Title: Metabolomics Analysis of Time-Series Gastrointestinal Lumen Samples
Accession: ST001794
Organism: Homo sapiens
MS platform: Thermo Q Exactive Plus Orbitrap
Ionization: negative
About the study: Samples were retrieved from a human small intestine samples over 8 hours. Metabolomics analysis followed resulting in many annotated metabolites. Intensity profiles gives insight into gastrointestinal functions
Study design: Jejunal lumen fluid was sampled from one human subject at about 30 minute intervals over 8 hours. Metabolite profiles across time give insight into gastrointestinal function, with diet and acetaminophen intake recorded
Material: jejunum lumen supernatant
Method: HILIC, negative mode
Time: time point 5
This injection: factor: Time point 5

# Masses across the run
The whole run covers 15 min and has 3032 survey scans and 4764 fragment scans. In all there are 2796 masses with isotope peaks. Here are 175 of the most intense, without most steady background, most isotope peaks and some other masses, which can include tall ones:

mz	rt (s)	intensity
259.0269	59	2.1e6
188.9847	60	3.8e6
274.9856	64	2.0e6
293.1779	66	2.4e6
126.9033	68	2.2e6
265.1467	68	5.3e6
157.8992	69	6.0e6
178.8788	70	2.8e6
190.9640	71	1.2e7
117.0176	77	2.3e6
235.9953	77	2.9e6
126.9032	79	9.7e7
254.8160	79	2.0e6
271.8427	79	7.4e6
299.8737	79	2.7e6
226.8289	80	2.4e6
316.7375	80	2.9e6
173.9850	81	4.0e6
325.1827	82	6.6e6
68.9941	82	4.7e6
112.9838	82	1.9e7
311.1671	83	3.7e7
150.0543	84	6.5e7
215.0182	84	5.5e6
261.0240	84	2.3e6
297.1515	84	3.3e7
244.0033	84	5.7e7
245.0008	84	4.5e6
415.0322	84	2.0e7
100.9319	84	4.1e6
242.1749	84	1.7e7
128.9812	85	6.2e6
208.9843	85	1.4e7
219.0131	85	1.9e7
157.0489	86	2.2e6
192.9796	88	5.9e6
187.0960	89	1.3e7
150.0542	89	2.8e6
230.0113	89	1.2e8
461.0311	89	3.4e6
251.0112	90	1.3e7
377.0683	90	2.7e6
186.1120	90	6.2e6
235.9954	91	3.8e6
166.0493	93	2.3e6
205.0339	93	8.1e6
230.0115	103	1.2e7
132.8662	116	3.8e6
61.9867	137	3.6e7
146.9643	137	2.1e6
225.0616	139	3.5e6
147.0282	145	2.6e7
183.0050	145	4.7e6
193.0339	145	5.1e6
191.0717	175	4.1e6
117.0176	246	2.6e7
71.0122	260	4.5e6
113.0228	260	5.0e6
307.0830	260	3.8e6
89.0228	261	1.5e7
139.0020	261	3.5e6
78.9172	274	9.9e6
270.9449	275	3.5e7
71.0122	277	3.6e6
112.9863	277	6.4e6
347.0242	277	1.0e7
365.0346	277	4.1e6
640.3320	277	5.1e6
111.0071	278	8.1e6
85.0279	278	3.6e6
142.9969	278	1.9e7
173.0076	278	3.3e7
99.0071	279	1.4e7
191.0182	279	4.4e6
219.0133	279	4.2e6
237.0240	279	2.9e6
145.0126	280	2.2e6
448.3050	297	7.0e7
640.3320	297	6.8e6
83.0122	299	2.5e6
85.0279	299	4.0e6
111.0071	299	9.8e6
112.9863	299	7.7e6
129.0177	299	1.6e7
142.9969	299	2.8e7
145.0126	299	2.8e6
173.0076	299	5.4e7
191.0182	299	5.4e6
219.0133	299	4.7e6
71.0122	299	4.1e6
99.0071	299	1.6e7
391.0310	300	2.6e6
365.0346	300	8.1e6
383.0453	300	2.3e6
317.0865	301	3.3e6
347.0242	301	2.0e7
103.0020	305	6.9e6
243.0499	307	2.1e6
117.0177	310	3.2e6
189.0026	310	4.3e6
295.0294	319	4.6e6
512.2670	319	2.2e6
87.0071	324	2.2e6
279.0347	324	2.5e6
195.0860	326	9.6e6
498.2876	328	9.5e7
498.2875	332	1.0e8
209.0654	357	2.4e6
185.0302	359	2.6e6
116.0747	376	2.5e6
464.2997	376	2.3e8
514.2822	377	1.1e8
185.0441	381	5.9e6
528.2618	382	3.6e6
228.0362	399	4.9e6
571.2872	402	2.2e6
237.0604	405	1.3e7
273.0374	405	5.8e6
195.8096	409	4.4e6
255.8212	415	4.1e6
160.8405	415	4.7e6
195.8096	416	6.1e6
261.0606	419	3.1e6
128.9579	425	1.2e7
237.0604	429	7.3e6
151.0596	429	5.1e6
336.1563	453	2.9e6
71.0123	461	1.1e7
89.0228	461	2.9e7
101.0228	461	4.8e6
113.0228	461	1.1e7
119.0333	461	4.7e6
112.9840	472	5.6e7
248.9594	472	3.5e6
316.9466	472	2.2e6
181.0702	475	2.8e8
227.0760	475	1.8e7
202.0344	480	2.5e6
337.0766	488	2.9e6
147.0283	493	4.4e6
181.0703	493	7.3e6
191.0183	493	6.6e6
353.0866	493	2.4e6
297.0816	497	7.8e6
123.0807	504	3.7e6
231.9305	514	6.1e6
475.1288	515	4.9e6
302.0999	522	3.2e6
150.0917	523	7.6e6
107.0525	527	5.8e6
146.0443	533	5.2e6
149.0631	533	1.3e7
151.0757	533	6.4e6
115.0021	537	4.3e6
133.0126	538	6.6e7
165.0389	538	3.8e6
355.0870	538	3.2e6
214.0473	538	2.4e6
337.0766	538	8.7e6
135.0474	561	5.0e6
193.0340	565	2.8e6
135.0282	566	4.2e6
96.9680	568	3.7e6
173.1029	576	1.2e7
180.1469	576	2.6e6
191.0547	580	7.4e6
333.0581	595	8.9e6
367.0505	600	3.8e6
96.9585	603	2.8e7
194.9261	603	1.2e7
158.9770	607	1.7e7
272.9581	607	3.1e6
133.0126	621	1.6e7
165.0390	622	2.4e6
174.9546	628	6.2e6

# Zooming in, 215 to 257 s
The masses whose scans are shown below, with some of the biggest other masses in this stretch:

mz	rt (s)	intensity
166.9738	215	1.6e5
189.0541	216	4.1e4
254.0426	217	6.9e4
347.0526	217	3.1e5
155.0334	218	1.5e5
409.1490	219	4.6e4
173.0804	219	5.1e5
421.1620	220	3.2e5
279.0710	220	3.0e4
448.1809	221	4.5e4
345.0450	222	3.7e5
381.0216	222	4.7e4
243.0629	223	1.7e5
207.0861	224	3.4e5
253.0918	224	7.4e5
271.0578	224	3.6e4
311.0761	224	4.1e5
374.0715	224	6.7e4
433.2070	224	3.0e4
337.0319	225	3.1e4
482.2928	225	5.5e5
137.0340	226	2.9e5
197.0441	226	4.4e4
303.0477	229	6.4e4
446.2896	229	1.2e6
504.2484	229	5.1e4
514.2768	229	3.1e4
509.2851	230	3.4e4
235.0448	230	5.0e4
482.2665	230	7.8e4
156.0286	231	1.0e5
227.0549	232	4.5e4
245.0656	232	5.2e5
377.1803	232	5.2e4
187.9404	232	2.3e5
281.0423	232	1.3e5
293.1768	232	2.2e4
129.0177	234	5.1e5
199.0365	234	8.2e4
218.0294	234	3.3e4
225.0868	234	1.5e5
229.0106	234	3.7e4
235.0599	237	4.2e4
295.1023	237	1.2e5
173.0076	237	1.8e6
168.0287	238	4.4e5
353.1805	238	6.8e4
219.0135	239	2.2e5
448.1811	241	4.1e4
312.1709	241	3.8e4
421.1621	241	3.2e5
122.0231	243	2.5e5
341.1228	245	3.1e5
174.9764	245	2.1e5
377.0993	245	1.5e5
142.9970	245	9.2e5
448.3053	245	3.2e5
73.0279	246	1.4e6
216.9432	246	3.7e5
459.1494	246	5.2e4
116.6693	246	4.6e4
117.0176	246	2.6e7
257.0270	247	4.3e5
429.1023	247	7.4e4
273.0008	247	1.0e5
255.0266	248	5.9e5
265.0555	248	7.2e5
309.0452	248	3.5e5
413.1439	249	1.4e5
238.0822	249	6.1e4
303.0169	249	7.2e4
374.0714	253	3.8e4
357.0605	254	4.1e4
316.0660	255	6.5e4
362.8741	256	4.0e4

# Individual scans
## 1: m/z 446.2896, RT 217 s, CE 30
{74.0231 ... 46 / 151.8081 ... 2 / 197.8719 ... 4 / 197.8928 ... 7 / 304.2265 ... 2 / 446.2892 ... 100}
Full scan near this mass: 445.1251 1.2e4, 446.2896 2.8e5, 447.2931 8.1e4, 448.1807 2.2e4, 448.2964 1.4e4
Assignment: Best ion formula, uncertain: C26H40NO5-. Likely class: Steroids and steroid derivatives.
Structure candidates for C26H41NO5 [M-H]-, most likely first:
9% CC(CCC(=O)NCC(=O)O)C1CCC2C3CCC4CC(O)CCC4(C)C3CC(=O)C12C (in silico)
8% 7-oxo-glycolithocholate, CC(CCC(=O)NCC(=O)O)C1CCC2C3C(=O)CC4CC(O)CCC4(C)C3CCC12C
83% none of these
Assigned peaks:
74.0231 C2H4NO2-
446.2892 C26H40NO5- precursor

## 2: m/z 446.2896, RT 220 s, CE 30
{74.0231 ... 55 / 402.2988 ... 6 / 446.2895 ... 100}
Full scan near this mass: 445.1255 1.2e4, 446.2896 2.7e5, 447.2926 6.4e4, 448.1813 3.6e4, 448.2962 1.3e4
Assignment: Ion C26H40NO5-, likely [M-H]- of C26H41NO5; structure open. Likely class: Steroids and steroid derivatives.
Structure candidates for C26H41NO5 [M-H]-, most likely first:
16% 7-oxo-glycolithocholate, CC(CCC(=O)NCC(=O)O)C1CCC2C3C(=O)CC4CC(O)CCC4(C)C3CCC12C
8% CC(CCC(=O)NCC(=O)O)C1CCC2C3C(O)CC4CC(=O)CCC4(C)C3CCC12C (in silico)
3% CC(CCC(=O)NCC(=O)O)C1CCC2C3CCC4CC(O)CCC4(C)C3CC(=O)C12C (in silico)
73% none of these
Assigned peaks:
74.0231 C2H4NO2-
402.2988 C25H40NO3- (loss of CO2)
446.2895 C26H40NO5- precursor

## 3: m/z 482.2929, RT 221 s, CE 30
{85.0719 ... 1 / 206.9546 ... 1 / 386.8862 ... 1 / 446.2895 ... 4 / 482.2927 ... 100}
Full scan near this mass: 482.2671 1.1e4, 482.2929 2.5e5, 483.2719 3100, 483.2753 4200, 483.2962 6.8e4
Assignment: Best ion formula, uncertain: C26H44NO5S-.

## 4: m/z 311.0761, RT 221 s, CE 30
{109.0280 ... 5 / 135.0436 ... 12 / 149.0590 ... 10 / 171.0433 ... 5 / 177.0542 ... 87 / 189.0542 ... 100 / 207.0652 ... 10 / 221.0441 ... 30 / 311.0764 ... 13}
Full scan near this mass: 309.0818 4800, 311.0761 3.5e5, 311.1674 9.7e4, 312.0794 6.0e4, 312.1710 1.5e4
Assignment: Ion C14H15O8-, likely [M-H]- of C14H16O8; structure open.
Assigned peaks:
109.0280 C6H5O2-
135.0436 C8H7O2-
149.0590 C9H9O2-
171.0433 C11H7O2-
177.0542 C10H9O3-
189.0542 C11H9O3-
207.0652 C11H11O4-
221.0441 C11H9O5- (loss of C3H6O3)
311.0764 C14H15O8- precursor

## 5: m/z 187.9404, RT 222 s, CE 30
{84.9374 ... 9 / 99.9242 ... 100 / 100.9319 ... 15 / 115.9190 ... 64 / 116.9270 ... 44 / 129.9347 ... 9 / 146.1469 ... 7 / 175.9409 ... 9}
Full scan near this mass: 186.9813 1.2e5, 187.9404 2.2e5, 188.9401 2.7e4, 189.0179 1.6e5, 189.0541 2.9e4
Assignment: Reads as inorganic or metal-containing ion.

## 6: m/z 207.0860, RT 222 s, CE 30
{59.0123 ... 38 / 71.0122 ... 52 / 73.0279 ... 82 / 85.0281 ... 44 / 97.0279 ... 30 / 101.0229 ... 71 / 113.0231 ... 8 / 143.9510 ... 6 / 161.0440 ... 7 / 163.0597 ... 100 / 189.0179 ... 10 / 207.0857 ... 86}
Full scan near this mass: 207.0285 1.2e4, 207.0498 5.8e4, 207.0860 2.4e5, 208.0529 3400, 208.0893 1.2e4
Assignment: Ion C8H15O6-, likely [M-H]- of C8H16O6; structure open.
Structure candidates for C8H16O6 [M-H]-, most likely first:
44% 6-ethenoxyhexane-1,2,3,4,5-pentol, C=COCC(O)C(O)C(O)C(O)CO
4% CC1OCC(O)C(C(O)C(O)CO)O1
3% 1-(1,3-dioxolan-2-yl)pentane-1,2,3,4-tetrol, CC(O)C(O)C(O)C(O)C1OCCO1
49% none of these
Assigned peaks:
59.0123 C2H3O2-
71.0122 C3H3O2-
73.0279 C3H5O2-
85.0281 C4H5O2-
97.0279 C5H5O2-
101.0229 C4H5O3-
113.0231 C5H5O3-
161.0440 C6H9O5- (loss of C2H6O)
163.0597 C6H11O5- (loss of C2H4O)
207.0857 C8H15O6- precursor

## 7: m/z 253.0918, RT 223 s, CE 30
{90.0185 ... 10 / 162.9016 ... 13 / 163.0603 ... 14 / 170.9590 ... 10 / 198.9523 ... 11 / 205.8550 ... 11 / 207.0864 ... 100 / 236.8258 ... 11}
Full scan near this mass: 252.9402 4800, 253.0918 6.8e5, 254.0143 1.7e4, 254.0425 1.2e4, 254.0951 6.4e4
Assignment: Comes out with scan 6, and the two masses fit one molecule, C8H16O6, as [M-H]- there and [M+HCOO]- here. That would make the ion C9H17O8-.
Assigned peaks:
163.0603 C6H11O5- (loss of C3H6O3)
207.0864 C8H15O6- (loss of CH2O2)

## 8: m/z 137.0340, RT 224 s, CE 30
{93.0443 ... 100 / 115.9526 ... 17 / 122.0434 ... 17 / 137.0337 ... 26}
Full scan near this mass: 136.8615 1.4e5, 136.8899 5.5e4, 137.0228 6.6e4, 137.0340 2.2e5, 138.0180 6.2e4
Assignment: Best ion formula, uncertain: C6H5N2O2-. The spectrum may be mixed.
Structure candidates for C6H6N2O2 [M-H]-, most likely first:
27% Urocanic acid, O=C(O)C=Cc1cnc[nH]1
73% none of these
Assigned peaks:
93.0443 C5H5N2- (loss of CO2)
137.0337 C6H5N2O2- precursor

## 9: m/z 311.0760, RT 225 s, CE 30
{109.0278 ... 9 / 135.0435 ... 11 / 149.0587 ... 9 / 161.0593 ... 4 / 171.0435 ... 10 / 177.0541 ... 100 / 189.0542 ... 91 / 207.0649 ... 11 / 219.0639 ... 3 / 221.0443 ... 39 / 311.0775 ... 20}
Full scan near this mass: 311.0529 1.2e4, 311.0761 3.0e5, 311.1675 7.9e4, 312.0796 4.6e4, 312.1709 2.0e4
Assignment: Ion C14H15O8-, likely [M-H]- of C14H16O8; structure open.
Assigned peaks:
109.0278 C6H5O2-
135.0435 C8H7O2-
149.0587 C9H9O2-
161.0593 C10H9O2-
171.0435 C11H7O2-
177.0541 C10H9O3-
189.0542 C11H9O3-
207.0649 C11H11O4-
221.0443 C11H9O5- (loss of C3H6O3)
311.0775 C14H15O8- precursor

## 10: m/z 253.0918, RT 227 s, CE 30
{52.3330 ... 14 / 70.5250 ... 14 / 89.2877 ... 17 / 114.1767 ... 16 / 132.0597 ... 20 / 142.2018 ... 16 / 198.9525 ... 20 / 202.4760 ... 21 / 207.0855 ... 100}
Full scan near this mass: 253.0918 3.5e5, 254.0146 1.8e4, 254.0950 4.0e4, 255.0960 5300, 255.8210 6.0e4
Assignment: Comes out with scan 6, and the two masses fit one molecule, C8H16O6, as [M-H]- there and [M+HCOO]- here. So this ion is probably C9H17O8-.

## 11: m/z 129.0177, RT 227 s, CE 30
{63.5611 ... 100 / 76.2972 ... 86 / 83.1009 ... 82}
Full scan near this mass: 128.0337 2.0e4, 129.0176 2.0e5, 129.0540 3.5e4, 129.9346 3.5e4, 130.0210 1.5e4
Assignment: Best ion formula, uncertain: C5H5O4-. This ion alone may not settle the call. Some main peaks are unassigned, so the spectrum may be mixed.

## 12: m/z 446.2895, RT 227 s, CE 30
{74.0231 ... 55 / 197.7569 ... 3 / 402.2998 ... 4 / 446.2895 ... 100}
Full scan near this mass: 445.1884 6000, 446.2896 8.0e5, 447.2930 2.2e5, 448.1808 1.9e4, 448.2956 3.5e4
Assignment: Best ion formula, uncertain: C26H40NO5-.
Structure candidates for C26H41NO5 [M-H]-, most likely first:
21% 7-oxo-glycolithocholate, CC(CCC(=O)NCC(=O)O)C1CCC2C3C(=O)CC4CC(O)CCC4(C)C3CCC12C
4% CC(CCC(=O)NCC(=O)O)C1CCC2C3CCC4CC(=O)CCC4(C)C3CC(O)C12C (in silico)
75% none of these
Assigned peaks:
74.0231 C2H4NO2-
402.2998 C25H40NO3- (loss of CO2)
446.2895 C26H40NO5- precursor

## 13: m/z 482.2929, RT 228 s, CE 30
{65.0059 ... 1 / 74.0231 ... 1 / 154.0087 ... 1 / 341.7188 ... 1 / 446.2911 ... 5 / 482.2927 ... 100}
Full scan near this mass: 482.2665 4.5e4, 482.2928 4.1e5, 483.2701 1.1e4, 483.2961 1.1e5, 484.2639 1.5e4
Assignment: Candidate ion formulas, none certain: C26H44NO5S-, score 0.54. If right, neutral C26H45NO5S, [M-H]-. If C26H44NO5S-: fragment formulas: 74.0231 C2H4NO2-, 65.0059 CH5OS-. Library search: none.

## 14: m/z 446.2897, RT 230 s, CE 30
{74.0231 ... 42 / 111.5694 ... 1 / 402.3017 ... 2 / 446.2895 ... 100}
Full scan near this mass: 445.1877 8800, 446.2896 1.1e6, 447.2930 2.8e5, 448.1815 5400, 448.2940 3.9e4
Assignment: Best ion formula, uncertain: C26H40NO5-.
Structure candidates for C26H41NO5 [M-H]-, most likely first:
21% 7-oxo-glycolithocholate, CC(CCC(=O)NCC(=O)O)C1CCC2C3C(=O)CC4CC(O)CCC4(C)C3CCC12C
4% CC(CCC(=O)NCC(=O)O)C1CCC2C3CCC4CC(=O)CCC4(C)C3CC(O)C12C (in silico)
75% none of these
Assigned peaks:
74.0231 C2H4NO2-
402.3017 C25H40NO3- (loss of CO2)
446.2895 C26H40NO5- precursor

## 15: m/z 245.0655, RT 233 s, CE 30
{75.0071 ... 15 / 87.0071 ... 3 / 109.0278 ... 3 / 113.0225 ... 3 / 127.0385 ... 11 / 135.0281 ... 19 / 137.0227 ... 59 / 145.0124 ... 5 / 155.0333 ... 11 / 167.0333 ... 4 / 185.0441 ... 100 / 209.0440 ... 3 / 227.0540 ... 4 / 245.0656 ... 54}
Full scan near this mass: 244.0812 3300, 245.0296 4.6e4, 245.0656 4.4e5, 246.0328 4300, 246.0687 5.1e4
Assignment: Composition C10H13O7-; not identified further.
Assigned peaks:
75.0071 C2H3O3-
127.0385 C6H7O3-
135.0281 C4H7O5-
137.0227 C7H5O3-
145.0124 C5H5O5-
155.0333 C7H7O4- (loss of C3H6O3)
167.0333 C8H7O4- (loss of C2H6O3)
185.0441 C8H9O5- (loss of C2H4O2)
245.0656 C10H13O7- precursor

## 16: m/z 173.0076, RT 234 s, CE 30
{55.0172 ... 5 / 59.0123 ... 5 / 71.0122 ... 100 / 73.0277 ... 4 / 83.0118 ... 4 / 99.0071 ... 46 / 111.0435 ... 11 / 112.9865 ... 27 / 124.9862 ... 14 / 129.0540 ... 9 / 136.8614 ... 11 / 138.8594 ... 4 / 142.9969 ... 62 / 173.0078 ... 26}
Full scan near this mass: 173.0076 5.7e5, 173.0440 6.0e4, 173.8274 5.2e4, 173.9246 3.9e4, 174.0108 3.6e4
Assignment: Putatively Dehydroascorbic acid (C6H6O6, [M-H]-): OC(CO)C1OC(=O)C(=O)C1=O No standard was run, so an isomer is possible. (Lactones).
Assigned peaks:
55.0172 C3H3O-
59.0123 C2H3O2- acetate or sugar cross-ring ion
71.0122 C3H3O2-
73.0277 C3H5O2- (loss of C3O4)
83.0118 C4H3O2- (loss of C2H2O4)
99.0071 C4H3O3- (loss of C2H2O3)
112.9865 C4HO4- (*C1OC(=O)C(=O)C1=O)
142.9969 C5H3O5- (loss of CH2O)
173.0078 C6H5O6- precursor

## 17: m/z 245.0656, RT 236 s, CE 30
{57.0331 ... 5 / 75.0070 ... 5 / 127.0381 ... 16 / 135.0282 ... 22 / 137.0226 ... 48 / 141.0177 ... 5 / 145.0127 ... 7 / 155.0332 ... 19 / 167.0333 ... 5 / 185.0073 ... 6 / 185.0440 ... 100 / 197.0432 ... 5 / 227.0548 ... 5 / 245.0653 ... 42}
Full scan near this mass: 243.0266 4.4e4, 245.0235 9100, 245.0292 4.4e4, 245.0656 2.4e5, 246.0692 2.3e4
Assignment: Composition C10H13O7-; not identified further.
Assigned peaks:
57.0331 C3H5O-
75.0070 C2H3O3-
127.0381 C6H7O3-
135.0282 C4H7O5-
137.0226 C7H5O3-
141.0177 C6H5O4-
145.0127 C5H5O5-
155.0332 C7H7O4- (loss of C3H6O3)
167.0333 C8H7O4- (loss of C2H6O3)
185.0073 C7H5O6- (loss of C3H8O)
185.0440 C8H9O5- (loss of C2H4O2)
197.0432 C9H9O5- (loss of CH4O2)
227.0548 C10H11O6- (loss of H2O)
245.0653 C10H13O7- precursor

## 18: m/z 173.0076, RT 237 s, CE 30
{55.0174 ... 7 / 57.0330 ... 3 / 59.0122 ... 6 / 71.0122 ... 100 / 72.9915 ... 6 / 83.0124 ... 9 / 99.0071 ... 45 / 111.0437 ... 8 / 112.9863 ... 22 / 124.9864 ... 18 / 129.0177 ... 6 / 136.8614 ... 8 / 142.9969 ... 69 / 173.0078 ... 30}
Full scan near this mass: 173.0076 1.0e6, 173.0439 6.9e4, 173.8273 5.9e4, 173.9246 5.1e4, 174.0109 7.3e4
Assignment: Neutral formula C6H6O6 ([M-H]-); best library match Dehydroascorbic acid, SMILES O=C1OC(C(O)CO)C(=O)C1=O. Stereochemistry is not determined.
Assigned peaks:
55.0174 C3H3O-
57.0330 C3H5O-
59.0122 C2H3O2- acetate or sugar cross-ring ion
71.0122 C3H3O2-
72.9915 C2HO3-
83.0124 C4H3O2- (loss of C2H2O4)
99.0071 C4H3O3- (loss of C2H2O3)
112.9863 C4HO4- (*C1OC(=O)C(=O)C1=O)
129.0177 C5H5O4- (loss of CO2)
142.9969 C5H3O5- (loss of CH2O)
173.0078 C6H5O6- precursor

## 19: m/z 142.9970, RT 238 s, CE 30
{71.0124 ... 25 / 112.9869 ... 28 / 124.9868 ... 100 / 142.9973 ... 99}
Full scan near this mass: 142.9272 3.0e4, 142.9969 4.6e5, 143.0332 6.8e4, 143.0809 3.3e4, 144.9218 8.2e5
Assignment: Composition C5H3O5-; not identified further.
Assigned peaks:
71.0124 C3H3O2- (loss of C2O3)
112.9869 C4HO4- (loss of CH2O)
142.9973 C5H3O5- precursor

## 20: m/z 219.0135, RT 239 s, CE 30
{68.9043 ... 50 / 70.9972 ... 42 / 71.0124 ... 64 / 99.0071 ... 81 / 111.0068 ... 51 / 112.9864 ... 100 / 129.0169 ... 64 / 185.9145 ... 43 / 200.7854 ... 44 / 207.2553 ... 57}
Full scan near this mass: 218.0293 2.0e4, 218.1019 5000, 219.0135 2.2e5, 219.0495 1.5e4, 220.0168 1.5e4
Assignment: Composition C7H7O8-; not identified further.
Assigned peaks:
71.0124 C3H3O2-
99.0071 C4H3O3-
111.0068 C5H3O3-
112.9864 C4HO4-
129.0169 C5H5O4- (loss of C2H2O4)

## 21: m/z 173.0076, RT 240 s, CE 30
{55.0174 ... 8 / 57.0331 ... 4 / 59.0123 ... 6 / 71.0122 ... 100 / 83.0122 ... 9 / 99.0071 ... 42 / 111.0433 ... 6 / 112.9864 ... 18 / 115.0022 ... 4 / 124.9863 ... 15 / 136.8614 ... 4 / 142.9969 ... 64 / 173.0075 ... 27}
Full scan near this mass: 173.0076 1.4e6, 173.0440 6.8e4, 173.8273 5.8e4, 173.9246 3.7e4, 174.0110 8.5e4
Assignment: [M-H]- of Dehydroascorbic acid (C6H6O6); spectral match. O=C1OC(C(O)CO)C(=O)C1=O No standard was run, so an isomer is possible. Class: Lactones.
Assigned peaks:
55.0174 C3H3O-
57.0331 C3H5O-
59.0123 C2H3O2- acetate or sugar cross-ring ion
71.0122 C3H3O2-
83.0122 C4H3O2- (loss of C2H2O4)
99.0071 C4H3O3- (loss of C2H2O3)
112.9864 C4HO4- (*C1OC(=O)C(=O)C1=O)
115.0022 C4H3O4- (loss of C2H2O2)
142.9969 C5H3O5- (loss of CH2O)
173.0075 C6H5O6- precursor

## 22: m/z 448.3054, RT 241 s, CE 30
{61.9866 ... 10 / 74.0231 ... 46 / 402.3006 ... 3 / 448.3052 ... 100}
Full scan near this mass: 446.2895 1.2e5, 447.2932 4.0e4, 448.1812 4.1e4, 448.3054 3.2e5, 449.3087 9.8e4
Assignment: Composition C26H42NO5-; not identified further. Likely class: Steroids and steroid derivatives.
Assigned peaks:
74.0231 C2H4NO2-
402.3006 C25H40NO3- (loss of CH2O2)
448.3052 C26H42NO5- precursor

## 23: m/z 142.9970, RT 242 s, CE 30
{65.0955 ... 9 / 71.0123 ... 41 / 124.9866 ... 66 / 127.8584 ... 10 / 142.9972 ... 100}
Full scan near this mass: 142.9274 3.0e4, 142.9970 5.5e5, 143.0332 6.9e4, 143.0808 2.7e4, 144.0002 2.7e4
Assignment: Composition C5H3O5-; not identified further.
Assigned peaks:
71.0123 C3H3O2- (loss of C2O3)
142.9972 C5H3O5- precursor

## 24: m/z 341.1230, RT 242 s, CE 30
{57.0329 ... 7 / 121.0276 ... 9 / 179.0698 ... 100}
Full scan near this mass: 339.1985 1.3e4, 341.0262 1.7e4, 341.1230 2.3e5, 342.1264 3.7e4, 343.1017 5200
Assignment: Ion C16H21O8-, likely [M-H]- of C16H22O8; structure open. Likely class: Organooxygen compounds.
Structure candidates for C16H22O8 [M-H]-, most likely first:
10% Myzodendrone, CC(=O)CCc1ccc(O)c(OC2OC(CO)C(O)C(O)C2O)c1
6% CC(=O)CCc1ccc(OC2OC(CO)C(O)C(O)C2O)c(O)c1
84% none of these
Assigned peaks:
57.0329 C3H5O-
121.0276 C7H5O2-
179.0698 C10H11O3-

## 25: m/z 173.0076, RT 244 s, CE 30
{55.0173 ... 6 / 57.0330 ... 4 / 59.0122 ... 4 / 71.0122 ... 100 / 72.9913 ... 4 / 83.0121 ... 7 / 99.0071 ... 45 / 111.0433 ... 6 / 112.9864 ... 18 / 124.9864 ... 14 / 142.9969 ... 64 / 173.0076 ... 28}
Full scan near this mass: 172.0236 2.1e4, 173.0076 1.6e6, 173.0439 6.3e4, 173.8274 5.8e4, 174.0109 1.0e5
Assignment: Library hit: Dehydroascorbic acid; C6H6O6; [M-H]-; O=C1OC(C(O)CO)C(=O)C1=O. No standard was run, so an isomer is possible. Class: Lactones.
Assigned peaks:
55.0173 C3H3O-
57.0330 C3H5O-
59.0122 C2H3O2- acetate or sugar cross-ring ion
71.0122 C3H3O2-
72.9913 C2HO3-
83.0121 C4H3O2- (loss of C2H2O4)
99.0071 C4H3O3- (loss of C2H2O3)
112.9864 C4HO4- (*C1OC(=O)C(=O)C1=O)
142.9969 C5H3O5- (loss of CH2O)
173.0076 C6H5O6- precursor

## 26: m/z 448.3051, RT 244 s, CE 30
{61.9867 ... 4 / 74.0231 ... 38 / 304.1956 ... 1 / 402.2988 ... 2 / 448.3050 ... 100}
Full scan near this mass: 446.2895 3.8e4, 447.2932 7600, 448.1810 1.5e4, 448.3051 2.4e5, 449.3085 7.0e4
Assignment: Composition C26H42NO5-; not identified further. Likely class: Steroids and steroid derivatives.
Assigned peaks:
74.0231 C2H4NO2-
402.2988 C25H40NO3- (loss of CH2O2)
448.3050 C26H42NO5- precursor

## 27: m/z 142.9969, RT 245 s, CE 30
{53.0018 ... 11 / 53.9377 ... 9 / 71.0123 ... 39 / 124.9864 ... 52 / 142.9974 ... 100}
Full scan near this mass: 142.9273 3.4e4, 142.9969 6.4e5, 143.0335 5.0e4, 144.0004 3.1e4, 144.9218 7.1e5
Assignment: Composition C5H3O5-; not identified further.
Assigned peaks:
53.0018 C3HO- (loss of C2H2O4)
71.0123 C3H3O2- (loss of C2O3)
142.9974 C5H3O5- precursor

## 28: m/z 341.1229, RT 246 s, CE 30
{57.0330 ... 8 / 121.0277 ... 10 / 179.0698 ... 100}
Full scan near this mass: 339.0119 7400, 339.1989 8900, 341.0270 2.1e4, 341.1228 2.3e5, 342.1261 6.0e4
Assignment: Ion C16H21O8-, likely [M-H]- of C16H22O8; structure open. Likely class: Organooxygen compounds.
Structure candidates for C16H22O8 [M-H]-, most likely first:
10% Myzodendrone, CC(=O)CCc1ccc(O)c(OC2OC(CO)C(O)C(O)C2O)c1
6% CC(=O)CCc1ccc(OC2OC(CO)C(O)C(O)C2O)c(O)c1
84% none of these
Assigned peaks:
57.0330 C3H5O-
121.0277 C7H5O2-
179.0698 C10H11O3-

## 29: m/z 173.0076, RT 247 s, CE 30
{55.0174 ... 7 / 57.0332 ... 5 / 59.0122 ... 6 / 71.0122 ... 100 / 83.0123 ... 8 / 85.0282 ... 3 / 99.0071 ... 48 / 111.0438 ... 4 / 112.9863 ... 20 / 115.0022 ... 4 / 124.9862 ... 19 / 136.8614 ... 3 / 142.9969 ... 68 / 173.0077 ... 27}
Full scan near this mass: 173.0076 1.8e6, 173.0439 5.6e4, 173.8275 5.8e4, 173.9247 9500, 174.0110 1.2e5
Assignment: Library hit: Dehydroascorbic acid; C6H6O6; [M-H]-; O=C1OC(C(O)CO)C(=O)C1=O. Compound class: Lactones.
Assigned peaks:
55.0174 C3H3O-
57.0332 C3H5O-
59.0122 C2H3O2- acetate or sugar cross-ring ion
71.0122 C3H3O2-
83.0123 C4H3O2- (loss of C2H2O4)
85.0282 C4H5O2- (loss of C2O4)
99.0071 C4H3O3- (loss of C2H2O3)
112.9863 C4HO4- (*C1OC(=O)C(=O)C1=O)
115.0022 C4H3O4- (loss of C2H2O2)
142.9969 C5H3O5- (loss of CH2O)
173.0077 C6H5O6- precursor

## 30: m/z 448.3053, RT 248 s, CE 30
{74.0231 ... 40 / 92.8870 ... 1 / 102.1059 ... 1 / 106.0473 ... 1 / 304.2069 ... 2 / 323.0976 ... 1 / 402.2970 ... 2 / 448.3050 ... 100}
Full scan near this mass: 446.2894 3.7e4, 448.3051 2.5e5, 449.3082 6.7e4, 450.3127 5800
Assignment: Composition C26H42NO5-; not identified further. Likely class: Steroids and steroid derivatives.
Assigned peaks:
74.0231 C2H4NO2-
304.2069 C15H30NO5-
402.2970 C25H40NO3- (loss of CH2O2)
448.3050 C26H42NO5- precursor

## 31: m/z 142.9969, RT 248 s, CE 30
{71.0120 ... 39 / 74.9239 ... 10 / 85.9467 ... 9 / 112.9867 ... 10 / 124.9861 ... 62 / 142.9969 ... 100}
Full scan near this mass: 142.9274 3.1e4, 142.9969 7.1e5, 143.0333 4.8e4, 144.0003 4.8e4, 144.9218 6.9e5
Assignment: Composition C5H3O5-; not identified further.
Assigned peaks:
71.0120 C3H3O2- (loss of C2O3)
112.9867 C4HO4- (loss of CH2O)
142.9969 C5H3O5- precursor

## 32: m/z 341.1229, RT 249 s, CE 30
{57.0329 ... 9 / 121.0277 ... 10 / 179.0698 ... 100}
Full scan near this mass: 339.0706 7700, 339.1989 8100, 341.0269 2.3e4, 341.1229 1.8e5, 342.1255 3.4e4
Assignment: Ion C16H21O8-, likely [M-H]- of C16H22O8; structure open. Likely class: Organooxygen compounds.
Structure candidates for C16H22O8 [M-H]-, most likely first:
10% Myzodendrone, CC(=O)CCc1ccc(O)c(OC2OC(CO)C(O)C(O)C2O)c1
6% CC(=O)CCc1ccc(OC2OC(CO)C(O)C(O)C2O)c(O)c1
84% none of these
Assigned peaks:
57.0329 C3H5O-
121.0277 C7H5O2-
179.0698 C10H11O3-

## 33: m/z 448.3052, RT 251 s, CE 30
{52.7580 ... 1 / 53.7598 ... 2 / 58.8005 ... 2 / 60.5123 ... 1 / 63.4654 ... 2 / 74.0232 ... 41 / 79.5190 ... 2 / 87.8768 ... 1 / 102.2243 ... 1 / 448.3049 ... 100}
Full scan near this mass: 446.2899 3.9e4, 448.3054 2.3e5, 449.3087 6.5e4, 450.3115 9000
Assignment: Composition C26H42NO5-; not identified further. Likely class: Steroids and steroid derivatives. This scan alone may not settle the call.
Assigned peaks:
74.0232 C2H4NO2-
448.3049 C26H42NO5- precursor

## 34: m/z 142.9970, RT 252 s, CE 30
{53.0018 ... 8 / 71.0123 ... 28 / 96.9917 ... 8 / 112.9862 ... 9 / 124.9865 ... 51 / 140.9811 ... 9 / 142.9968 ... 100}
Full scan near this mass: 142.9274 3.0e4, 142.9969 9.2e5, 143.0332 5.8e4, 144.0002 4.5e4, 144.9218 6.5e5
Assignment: Composition C5H3O5-; not identified further.
Assigned peaks:
53.0018 C3HO- (loss of C2H2O4)
71.0123 C3H3O2- (loss of C2O3)
96.9917 C4HO3- (loss of CH2O2)
112.9862 C4HO4- (loss of CH2O)
142.9968 C5H3O5- precursor

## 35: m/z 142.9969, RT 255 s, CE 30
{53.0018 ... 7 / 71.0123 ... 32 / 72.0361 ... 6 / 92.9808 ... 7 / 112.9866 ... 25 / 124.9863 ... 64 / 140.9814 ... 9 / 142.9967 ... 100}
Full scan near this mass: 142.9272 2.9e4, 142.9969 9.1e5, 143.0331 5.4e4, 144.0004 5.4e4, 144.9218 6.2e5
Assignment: Composition C5H3O5-; not identified further.
Assigned peaks:
53.0018 C3HO- (loss of C2H2O4)
71.0123 C3H3O2- (loss of C2O3)
112.9866 C4HO4- (loss of CH2O)
142.9967 C5H3O5- precursor

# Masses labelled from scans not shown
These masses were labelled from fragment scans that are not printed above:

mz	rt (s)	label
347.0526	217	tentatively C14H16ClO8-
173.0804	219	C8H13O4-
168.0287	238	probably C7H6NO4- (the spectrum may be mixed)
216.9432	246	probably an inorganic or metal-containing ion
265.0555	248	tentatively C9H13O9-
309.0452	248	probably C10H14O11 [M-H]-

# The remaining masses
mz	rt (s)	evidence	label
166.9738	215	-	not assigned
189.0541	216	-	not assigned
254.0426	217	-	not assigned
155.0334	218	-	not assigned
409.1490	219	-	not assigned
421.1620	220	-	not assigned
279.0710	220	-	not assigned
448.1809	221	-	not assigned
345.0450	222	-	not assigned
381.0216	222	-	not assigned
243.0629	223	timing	probably [M+Cl]- of the molecule that gives 207.0861 (C8H16O6)
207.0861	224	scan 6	probably C8H16O6 [M-H]-
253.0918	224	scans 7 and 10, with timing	probably [M+HCOO]- of the molecule that gives 207.0861 (C8H16O6)
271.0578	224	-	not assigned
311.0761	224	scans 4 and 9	probably C14H16O8 [M-H]-
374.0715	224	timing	probably [M+NO3]- of the molecule that gives 311.0761 (C14H16O8)
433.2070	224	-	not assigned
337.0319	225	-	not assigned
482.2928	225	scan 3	tentatively C26H44NO5S-
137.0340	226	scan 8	tentatively C6H5N2O2- (the spectrum may be mixed)
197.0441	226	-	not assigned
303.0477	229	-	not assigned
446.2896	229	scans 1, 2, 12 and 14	probably C26H41NO5 [M-H]-
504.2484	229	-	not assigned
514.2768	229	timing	probably [M-H+HCOONa]- of the molecule that gives 446.2896 (C26H41NO5)
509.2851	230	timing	probably [M+NO3]- of the molecule that gives 446.2896 (C26H41NO5)
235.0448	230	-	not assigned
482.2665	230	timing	probably [M+Cl]- of the molecule that gives 446.2896 (C26H41NO5)
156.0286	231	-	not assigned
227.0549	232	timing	probably [M-H-H2O]- of the molecule that gives 245.0656 (C10H14O7)
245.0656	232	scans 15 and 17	C10H13O7-, which with 281.0423 and 227.0549 fits [M-H]- of C10H14O7
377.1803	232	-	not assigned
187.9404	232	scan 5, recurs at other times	probably an inorganic or metal-containing ion (perhaps background, or a peak's tail)
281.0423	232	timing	probably [M+Cl]- of the molecule that gives 245.0656 (C10H14O7)
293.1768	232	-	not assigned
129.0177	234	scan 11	tentatively C5H5O4- (the spectrum may be mixed)
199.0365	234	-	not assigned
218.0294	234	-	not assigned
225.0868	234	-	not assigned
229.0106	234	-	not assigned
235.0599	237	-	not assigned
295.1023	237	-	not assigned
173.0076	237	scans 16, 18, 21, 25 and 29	putatively Dehydroascorbic acid, C6H6O6 [M-H]-
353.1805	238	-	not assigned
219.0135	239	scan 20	C7H7O8-
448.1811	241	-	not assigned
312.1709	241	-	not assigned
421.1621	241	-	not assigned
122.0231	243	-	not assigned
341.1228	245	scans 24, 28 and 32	probably C16H22O8 [M-H]-
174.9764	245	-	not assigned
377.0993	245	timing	probably [M+Cl]- of the molecule that gives 341.1228 (C16H22O8)
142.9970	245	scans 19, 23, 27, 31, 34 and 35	C5H3O5-
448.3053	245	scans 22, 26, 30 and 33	C26H42NO5-
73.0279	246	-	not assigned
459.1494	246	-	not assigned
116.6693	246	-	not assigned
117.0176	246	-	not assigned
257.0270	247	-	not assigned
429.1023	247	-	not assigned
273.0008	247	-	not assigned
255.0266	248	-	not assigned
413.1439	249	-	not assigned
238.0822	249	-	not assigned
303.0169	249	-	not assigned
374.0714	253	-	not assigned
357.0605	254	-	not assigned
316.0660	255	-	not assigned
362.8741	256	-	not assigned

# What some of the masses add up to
- At 224 s, 2 masses probably come from one molecule, C14H16O8: 311.0761 [M-H]- and 374.0715 [M+NO3]-.
- At 224 s, 3 masses probably come from one molecule, C8H16O6: 207.0861 [M-H]-, 253.0918 [M+HCOO]- and 243.0629 [M+Cl]-.
- At 229 s, 4 masses probably come from one molecule, C26H41NO5: 446.2896 [M-H]-, 482.2665 [M+Cl]-, 509.2851 [M+NO3]- and 514.2768 [M-H+HCOONa]-.
- At 232 s, 3 masses probably come from one molecule, C10H14O7: 245.0656 [M-H]-, 281.0423 [M+Cl]- and 227.0549 [M-H-H2O]-.
- At 245 s, 2 masses probably come from one molecule, C16H22O8: 341.1228 [M-H]- and 377.0993 [M+Cl]-.